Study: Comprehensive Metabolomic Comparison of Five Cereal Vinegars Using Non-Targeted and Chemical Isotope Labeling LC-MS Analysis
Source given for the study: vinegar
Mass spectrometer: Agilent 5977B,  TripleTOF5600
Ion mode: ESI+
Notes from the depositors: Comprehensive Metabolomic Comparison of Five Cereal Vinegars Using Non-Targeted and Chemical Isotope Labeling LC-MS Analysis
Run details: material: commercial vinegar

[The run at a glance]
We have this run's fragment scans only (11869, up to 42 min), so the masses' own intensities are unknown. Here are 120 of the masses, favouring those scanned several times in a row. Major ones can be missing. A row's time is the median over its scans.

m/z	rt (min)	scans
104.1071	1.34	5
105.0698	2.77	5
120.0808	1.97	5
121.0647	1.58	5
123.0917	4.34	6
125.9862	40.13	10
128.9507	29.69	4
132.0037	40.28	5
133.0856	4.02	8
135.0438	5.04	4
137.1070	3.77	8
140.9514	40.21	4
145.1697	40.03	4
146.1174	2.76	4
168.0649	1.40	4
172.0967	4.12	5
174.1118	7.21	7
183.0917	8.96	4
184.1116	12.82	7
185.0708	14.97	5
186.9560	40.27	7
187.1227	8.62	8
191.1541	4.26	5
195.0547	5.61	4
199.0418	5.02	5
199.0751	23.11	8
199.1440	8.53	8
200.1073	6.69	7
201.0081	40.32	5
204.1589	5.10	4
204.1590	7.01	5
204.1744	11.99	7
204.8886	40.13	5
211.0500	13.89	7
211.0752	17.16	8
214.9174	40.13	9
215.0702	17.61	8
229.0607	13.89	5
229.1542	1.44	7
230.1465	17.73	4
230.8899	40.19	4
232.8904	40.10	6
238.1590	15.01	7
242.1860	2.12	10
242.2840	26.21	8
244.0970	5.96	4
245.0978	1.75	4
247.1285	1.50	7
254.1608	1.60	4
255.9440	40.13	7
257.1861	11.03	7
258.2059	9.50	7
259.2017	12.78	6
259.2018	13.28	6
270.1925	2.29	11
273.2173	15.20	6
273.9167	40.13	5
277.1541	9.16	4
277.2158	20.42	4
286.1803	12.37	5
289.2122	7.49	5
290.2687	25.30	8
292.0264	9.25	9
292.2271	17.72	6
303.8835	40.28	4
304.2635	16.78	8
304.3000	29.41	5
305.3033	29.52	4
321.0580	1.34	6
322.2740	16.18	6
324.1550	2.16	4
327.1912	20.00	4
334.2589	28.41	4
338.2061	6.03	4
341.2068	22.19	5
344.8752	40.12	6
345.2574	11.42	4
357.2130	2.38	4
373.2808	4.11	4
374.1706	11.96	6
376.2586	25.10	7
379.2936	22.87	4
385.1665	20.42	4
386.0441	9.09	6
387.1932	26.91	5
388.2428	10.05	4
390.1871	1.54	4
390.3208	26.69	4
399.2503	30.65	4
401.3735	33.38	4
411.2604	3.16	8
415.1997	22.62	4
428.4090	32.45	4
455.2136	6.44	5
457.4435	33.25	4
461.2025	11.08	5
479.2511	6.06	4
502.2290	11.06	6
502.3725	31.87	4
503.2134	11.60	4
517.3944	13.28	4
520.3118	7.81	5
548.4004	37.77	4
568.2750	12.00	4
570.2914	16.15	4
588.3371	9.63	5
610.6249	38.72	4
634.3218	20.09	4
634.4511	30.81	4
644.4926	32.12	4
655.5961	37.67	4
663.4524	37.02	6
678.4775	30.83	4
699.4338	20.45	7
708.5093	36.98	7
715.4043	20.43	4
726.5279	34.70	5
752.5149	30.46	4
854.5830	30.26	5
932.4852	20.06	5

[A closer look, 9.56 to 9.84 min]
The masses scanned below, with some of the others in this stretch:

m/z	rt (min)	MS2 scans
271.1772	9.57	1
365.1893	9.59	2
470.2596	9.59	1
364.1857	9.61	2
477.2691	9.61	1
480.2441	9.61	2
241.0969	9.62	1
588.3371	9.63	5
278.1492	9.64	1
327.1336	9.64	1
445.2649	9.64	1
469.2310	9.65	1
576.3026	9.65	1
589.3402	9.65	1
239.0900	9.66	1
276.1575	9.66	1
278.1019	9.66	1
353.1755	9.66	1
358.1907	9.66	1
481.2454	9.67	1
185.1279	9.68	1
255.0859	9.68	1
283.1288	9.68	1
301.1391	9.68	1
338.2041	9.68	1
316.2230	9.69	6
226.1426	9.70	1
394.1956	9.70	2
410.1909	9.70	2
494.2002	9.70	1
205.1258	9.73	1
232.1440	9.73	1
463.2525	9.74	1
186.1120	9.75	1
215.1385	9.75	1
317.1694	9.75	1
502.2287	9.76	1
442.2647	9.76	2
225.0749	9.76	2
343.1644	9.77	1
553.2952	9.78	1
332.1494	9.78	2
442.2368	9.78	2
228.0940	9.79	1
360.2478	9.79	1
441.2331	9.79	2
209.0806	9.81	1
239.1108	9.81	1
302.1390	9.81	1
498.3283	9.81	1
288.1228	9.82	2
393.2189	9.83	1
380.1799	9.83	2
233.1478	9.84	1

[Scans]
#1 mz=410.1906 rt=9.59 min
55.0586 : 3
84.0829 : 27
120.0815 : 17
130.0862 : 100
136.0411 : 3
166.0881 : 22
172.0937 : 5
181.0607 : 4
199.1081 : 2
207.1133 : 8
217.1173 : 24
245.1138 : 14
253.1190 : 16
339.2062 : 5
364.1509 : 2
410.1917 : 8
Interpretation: Ion C19H28N3O7+, likely [M+H]+ of C19H27N3O7; structure open.
Fragment ions: 410.1917 C19H28N3O7+ precursor; 253.1190 C12H17N2O4+; 245.1138 C10H17N2O5+; 217.1173 C9H17N2O4+; 207.1133 C11H15N2O2+; 181.0607 C8H9N2O3+; 130.0862 C6H12NO2+; 120.0815 C8H10N+

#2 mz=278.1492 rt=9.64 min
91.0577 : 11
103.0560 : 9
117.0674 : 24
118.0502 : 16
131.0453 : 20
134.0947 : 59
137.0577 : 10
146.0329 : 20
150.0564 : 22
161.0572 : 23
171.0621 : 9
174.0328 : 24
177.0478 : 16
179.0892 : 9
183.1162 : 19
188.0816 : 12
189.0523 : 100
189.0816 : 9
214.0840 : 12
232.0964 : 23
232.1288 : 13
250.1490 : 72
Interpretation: Low-mass fragments fit 118.0502 C4H8NO3+.

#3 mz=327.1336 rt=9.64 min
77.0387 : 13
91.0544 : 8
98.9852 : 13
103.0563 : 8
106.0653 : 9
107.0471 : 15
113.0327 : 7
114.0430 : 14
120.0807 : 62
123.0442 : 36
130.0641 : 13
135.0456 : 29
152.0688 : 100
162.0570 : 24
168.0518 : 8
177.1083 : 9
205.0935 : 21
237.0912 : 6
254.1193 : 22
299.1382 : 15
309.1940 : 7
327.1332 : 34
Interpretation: Ion formula C18H19N2O4+; adduct and structure open.

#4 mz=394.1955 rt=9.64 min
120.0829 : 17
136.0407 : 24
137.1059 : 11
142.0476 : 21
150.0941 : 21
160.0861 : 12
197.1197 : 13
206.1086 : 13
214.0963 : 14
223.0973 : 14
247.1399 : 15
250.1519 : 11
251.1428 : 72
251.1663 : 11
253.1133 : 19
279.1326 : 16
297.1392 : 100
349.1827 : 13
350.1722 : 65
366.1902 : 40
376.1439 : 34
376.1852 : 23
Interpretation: Losses from the precursor: H2O to 376.1852.

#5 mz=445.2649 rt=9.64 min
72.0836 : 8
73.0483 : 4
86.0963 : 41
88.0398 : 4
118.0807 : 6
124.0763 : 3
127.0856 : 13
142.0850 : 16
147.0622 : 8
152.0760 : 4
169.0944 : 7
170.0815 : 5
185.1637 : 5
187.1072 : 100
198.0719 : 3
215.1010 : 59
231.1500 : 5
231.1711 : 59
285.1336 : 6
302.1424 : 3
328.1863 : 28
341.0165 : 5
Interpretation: Ion C20H37N4O7+, likely [M+H]+ of C20H36N4O7; structure open. Likely class: Polypeptides.
Fragment ions: 328.1863 C15H26N3O5+; 285.1336 C14H21O6+; 231.1711 C11H23N2O3+; 231.1500 C14H19N2O+; 215.1010 C9H15N2O4+; 187.1072 C8H15N2O3+; 185.1637 C10H21N2O+; 170.0815 C8H12NO3+; 127.0856 C6H11N2O+; 86.0963 C5H12N+

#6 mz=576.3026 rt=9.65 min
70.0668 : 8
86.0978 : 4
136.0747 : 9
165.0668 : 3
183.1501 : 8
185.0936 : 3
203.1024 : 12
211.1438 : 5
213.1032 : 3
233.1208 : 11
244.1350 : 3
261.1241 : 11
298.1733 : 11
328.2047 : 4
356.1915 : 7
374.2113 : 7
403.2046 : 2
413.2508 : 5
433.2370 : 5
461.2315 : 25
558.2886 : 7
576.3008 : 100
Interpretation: Unknown.

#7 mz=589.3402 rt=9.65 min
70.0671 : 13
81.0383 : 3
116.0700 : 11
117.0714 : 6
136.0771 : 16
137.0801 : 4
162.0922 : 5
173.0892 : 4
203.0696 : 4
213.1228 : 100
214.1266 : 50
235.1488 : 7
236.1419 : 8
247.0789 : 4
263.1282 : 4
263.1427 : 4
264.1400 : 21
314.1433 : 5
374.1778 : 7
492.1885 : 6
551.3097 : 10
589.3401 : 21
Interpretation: Ion C30H46N5O7+, likely [M+H]+ of C30H45N5O7; structure open. Likely class: Polypeptides. What was isolated is the M+1 isotope of that ion.

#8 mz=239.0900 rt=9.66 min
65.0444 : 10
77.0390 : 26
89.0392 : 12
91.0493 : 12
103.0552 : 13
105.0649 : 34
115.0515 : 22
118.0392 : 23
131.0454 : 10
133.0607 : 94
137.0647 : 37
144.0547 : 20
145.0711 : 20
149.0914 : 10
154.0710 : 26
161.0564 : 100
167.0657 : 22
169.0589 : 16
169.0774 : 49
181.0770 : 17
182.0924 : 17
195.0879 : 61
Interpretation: Losses from the precursor: C6H10O5 to 77.0390. Low-mass fragments fit 149.0914 C5H13N2O3+, 105.0649 C3H9N2O2+, 103.0552 C8H7+, 89.0392 C7H5+, 77.0390 C6H5+.

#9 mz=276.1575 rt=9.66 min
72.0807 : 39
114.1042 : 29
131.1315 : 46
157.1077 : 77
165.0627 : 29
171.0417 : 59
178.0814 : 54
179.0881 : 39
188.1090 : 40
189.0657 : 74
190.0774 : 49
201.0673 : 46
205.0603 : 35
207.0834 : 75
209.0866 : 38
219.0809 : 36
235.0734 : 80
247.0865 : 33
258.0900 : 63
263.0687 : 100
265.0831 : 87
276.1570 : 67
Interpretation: Losses from the precursor: C6H10O5 to 114.1042. Low-mass fragments fit 72.0807 C4H10N+.

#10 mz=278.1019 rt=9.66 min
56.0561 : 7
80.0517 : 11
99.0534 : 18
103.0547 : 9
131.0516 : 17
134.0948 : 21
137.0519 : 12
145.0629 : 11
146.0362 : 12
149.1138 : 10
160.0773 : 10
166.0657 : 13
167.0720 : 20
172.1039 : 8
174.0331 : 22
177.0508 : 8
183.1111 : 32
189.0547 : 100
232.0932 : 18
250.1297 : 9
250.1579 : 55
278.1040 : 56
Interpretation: Ion C14H16NO5+, likely [M+H]+ of C14H15NO5; structure open.

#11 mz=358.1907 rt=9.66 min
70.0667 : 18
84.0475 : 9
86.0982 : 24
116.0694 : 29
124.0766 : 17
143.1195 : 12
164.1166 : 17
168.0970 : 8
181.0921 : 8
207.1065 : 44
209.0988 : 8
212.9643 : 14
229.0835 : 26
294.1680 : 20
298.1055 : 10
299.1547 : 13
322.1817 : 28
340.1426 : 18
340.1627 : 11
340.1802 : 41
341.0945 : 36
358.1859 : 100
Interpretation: Losses from the precursor: H2O to 340.1802. Low-mass fragments fit 124.0766 C7H10NO+, 116.0694 C5H10NO2+.

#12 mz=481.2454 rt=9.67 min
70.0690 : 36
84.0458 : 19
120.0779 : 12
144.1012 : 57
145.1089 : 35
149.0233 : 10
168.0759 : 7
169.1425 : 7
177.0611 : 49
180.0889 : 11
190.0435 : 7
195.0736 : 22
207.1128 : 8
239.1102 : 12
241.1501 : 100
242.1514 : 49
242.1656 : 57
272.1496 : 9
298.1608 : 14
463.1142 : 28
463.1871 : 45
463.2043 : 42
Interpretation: Best ion formula, uncertain: C22H34N5O7+. What was isolated is the M+1 isotope of that ion.

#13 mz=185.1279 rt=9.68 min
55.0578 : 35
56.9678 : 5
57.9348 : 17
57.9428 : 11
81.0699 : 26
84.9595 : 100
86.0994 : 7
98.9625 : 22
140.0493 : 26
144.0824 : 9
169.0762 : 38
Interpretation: Ion C9H17N2O2+, likely [M+H]+ of C9H16N2O2; structure open. Some main peaks are unassigned, so the spectrum may be mixed.

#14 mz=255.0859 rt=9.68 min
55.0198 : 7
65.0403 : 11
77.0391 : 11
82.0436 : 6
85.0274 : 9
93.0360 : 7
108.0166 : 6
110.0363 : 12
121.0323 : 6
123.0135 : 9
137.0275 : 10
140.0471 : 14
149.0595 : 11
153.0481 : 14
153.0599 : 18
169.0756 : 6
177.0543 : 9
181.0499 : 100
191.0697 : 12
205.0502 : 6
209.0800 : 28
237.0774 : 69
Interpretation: Ion C12H15O6+, likely [M+H]+ of C12H14O6; structure open. Likely class: Organooxygen compounds.
Fragment ions: 237.0774 C12H13O5+ loss of H2O; 209.0800 C11H13O4+ loss of CH2O2; 205.0502 C11H9O4+; 191.0697 C11H11O3+ loss of CH2O2 + H2O; 181.0499 C9H9O4+ loss of C3H6O2; 177.0543 C10H9O3+ loss of C2H6O3; 149.0595 C9H9O2+; 85.0274 C4H5O2+; 77.0391 C6H5+
Ranked candidates for C12H14O6 [M+H]+: COc1cc(C(=O)CCC(=O)O)cc(OC)c1O (in silico) (0.11); COc1cc(C(=O)CCC(=O)O)c(O)c(O)c1C (0.07); not listed (0.82)

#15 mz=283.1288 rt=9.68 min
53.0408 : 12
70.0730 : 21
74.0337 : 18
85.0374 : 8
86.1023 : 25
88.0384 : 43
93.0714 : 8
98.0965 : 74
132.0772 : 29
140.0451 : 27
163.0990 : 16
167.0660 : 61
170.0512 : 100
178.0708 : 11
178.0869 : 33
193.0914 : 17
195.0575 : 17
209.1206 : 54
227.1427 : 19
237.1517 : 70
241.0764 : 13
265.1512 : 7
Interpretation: Best ion formula, uncertain: C13H19N2O5+. This ion alone may not settle the call.

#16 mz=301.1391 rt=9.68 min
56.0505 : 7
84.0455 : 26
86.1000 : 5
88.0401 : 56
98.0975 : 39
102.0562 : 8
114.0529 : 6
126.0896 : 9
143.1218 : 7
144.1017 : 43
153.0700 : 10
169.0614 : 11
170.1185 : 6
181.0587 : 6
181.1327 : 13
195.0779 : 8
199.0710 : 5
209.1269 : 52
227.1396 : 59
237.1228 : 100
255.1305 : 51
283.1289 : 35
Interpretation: Best ion formula, uncertain: C13H21N2O6+.
Fragment ions: 283.1289 C13H19N2O5+ loss of H2O; 237.1228 C12H17N2O3+ loss of CH2O2 + H2O; 227.1396 C11H19N2O3+ loss of C2H2O3; 199.0710 C8H11N2O4+; 195.0779 C9H11N2O3+; 181.1327 C10H17N2O+; 170.1185 C9H16NO2+; 169.0614 C7H9N2O3+; 153.0700 C12H9+; 144.1017 C7H14NO2+; 102.0562 C4H8NO2+; 98.0975 C6H12N+; 88.0401 C3H6NO2+; 84.0455 C4H6NO+; 56.0505 C3H6N+

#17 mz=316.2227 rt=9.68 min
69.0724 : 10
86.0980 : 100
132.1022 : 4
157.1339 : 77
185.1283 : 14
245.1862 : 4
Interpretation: Ion C15H30N3O4+, likely [M+H]+ of C15H29N3O4; structure open. Some main peaks are unassigned, so the spectrum may be mixed.

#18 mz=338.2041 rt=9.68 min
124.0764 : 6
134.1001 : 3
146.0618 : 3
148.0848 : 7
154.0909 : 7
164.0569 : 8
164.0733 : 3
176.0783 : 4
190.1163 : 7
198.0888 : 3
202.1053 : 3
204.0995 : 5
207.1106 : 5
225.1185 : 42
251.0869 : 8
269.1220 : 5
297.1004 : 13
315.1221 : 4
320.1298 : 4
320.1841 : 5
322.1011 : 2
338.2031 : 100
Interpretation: Ion formula C15H29N3NaO4+; adduct and structure open. This ion alone may not settle the call.

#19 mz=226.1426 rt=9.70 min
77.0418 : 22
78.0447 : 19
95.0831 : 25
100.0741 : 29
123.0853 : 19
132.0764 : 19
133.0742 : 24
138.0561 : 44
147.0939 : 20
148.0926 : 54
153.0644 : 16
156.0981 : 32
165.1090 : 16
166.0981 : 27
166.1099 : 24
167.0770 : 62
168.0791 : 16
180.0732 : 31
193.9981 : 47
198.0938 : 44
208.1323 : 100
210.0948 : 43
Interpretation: Losses from the precursor: H2O to 208.1323.

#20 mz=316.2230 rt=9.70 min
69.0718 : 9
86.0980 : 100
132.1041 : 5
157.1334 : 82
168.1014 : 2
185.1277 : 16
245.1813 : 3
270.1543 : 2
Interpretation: Ion formula C15H30N3O4+; adduct and structure open. This scan alone may not settle the call. Some main peaks are unassigned, so the spectrum may be mixed.

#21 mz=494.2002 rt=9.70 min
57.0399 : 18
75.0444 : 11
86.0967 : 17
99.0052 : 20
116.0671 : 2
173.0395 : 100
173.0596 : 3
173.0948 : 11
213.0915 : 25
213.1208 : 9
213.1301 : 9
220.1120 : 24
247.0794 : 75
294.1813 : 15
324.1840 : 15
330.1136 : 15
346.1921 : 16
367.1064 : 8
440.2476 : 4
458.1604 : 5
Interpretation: Low-mass fragments fit 86.0967 C5H12N+, 75.0444 C3H7O2+. Commonly read as 86.0967 (leucine or isoleucine immonium), though other structures fit.

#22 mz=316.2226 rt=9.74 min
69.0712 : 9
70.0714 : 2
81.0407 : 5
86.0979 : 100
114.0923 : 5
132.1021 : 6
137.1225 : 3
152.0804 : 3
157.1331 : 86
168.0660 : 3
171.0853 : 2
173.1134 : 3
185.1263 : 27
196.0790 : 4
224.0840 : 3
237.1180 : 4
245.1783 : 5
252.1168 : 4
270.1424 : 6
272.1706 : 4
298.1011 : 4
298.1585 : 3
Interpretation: Ion formula C15H30N3O4+; adduct and structure open. This scan alone may not settle the call.

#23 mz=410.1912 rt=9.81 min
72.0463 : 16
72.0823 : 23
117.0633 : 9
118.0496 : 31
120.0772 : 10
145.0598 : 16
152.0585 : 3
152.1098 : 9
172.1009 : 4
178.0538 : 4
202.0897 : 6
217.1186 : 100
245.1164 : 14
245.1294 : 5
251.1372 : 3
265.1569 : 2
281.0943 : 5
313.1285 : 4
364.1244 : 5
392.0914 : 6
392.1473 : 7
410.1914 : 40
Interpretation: Ion C19H28N3O7+, likely [M+H]+ of C19H27N3O7; structure open.
Fragment ions: 410.1914 C19H28N3O7+ precursor; 281.0943 C16H13N2O3+; 245.1294 C14H17N2O2+; 245.1164 C15H17O3+; 217.1186 C9H17N2O4+; 145.0598 C5H9N2O3+; 120.0772 C3H10N3O2+; 118.0496 C4H8NO3+

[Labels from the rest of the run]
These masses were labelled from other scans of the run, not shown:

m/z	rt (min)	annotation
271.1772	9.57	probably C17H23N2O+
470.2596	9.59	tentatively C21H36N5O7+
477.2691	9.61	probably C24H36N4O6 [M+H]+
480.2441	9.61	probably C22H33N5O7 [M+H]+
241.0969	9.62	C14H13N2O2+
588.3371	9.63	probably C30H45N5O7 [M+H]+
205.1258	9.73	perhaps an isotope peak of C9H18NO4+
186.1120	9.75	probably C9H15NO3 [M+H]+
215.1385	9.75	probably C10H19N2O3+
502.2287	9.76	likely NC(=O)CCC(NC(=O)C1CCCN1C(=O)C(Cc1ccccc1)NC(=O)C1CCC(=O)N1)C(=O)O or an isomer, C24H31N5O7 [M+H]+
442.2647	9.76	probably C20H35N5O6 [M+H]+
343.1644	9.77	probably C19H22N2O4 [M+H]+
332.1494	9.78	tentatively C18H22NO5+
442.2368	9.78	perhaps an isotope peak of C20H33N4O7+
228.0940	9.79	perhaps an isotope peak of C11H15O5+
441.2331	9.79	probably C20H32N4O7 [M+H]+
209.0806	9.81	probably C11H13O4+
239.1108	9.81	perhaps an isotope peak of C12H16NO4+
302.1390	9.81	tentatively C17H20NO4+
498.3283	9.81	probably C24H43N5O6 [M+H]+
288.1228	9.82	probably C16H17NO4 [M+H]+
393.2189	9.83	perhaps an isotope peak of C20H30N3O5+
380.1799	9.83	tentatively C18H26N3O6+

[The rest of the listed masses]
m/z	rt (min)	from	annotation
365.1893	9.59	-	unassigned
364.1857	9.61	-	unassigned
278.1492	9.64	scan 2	unassigned
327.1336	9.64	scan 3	probably C18H19N2O4+
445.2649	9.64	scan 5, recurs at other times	probably C20H36N4O7 [M+H]+ (perhaps background, or a peak's tail)
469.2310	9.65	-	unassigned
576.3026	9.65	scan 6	unassigned
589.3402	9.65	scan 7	perhaps an isotope peak of C30H46N5O7+
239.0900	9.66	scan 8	unassigned
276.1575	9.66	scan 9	unassigned
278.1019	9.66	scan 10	probably C14H15NO5 [M+H]+
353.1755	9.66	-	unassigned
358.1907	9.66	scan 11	unassigned
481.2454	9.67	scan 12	perhaps an isotope peak of C22H34N5O7+
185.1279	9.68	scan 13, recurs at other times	probably C9H16N2O2 [M+H]+ (the spectrum may be mixed) (perhaps background, or a peak's tail)
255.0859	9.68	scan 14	probably C12H14O6 [M+H]+
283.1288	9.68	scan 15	tentatively C13H19N2O5+
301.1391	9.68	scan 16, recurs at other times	tentatively C13H21N2O6+ (perhaps background, or a peak's tail)
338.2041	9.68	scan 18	probably C15H29N3NaO4+
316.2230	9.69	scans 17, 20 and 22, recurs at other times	probably C15H29N3O4 [M+H]+ (the spectrum may be mixed) (perhaps background, or a peak's tail)
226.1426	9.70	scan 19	unassigned
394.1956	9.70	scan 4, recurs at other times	unassigned (perhaps background, or a peak's tail)
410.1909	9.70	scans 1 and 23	probably C19H27N3O7 [M+H]+
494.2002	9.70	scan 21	unassigned
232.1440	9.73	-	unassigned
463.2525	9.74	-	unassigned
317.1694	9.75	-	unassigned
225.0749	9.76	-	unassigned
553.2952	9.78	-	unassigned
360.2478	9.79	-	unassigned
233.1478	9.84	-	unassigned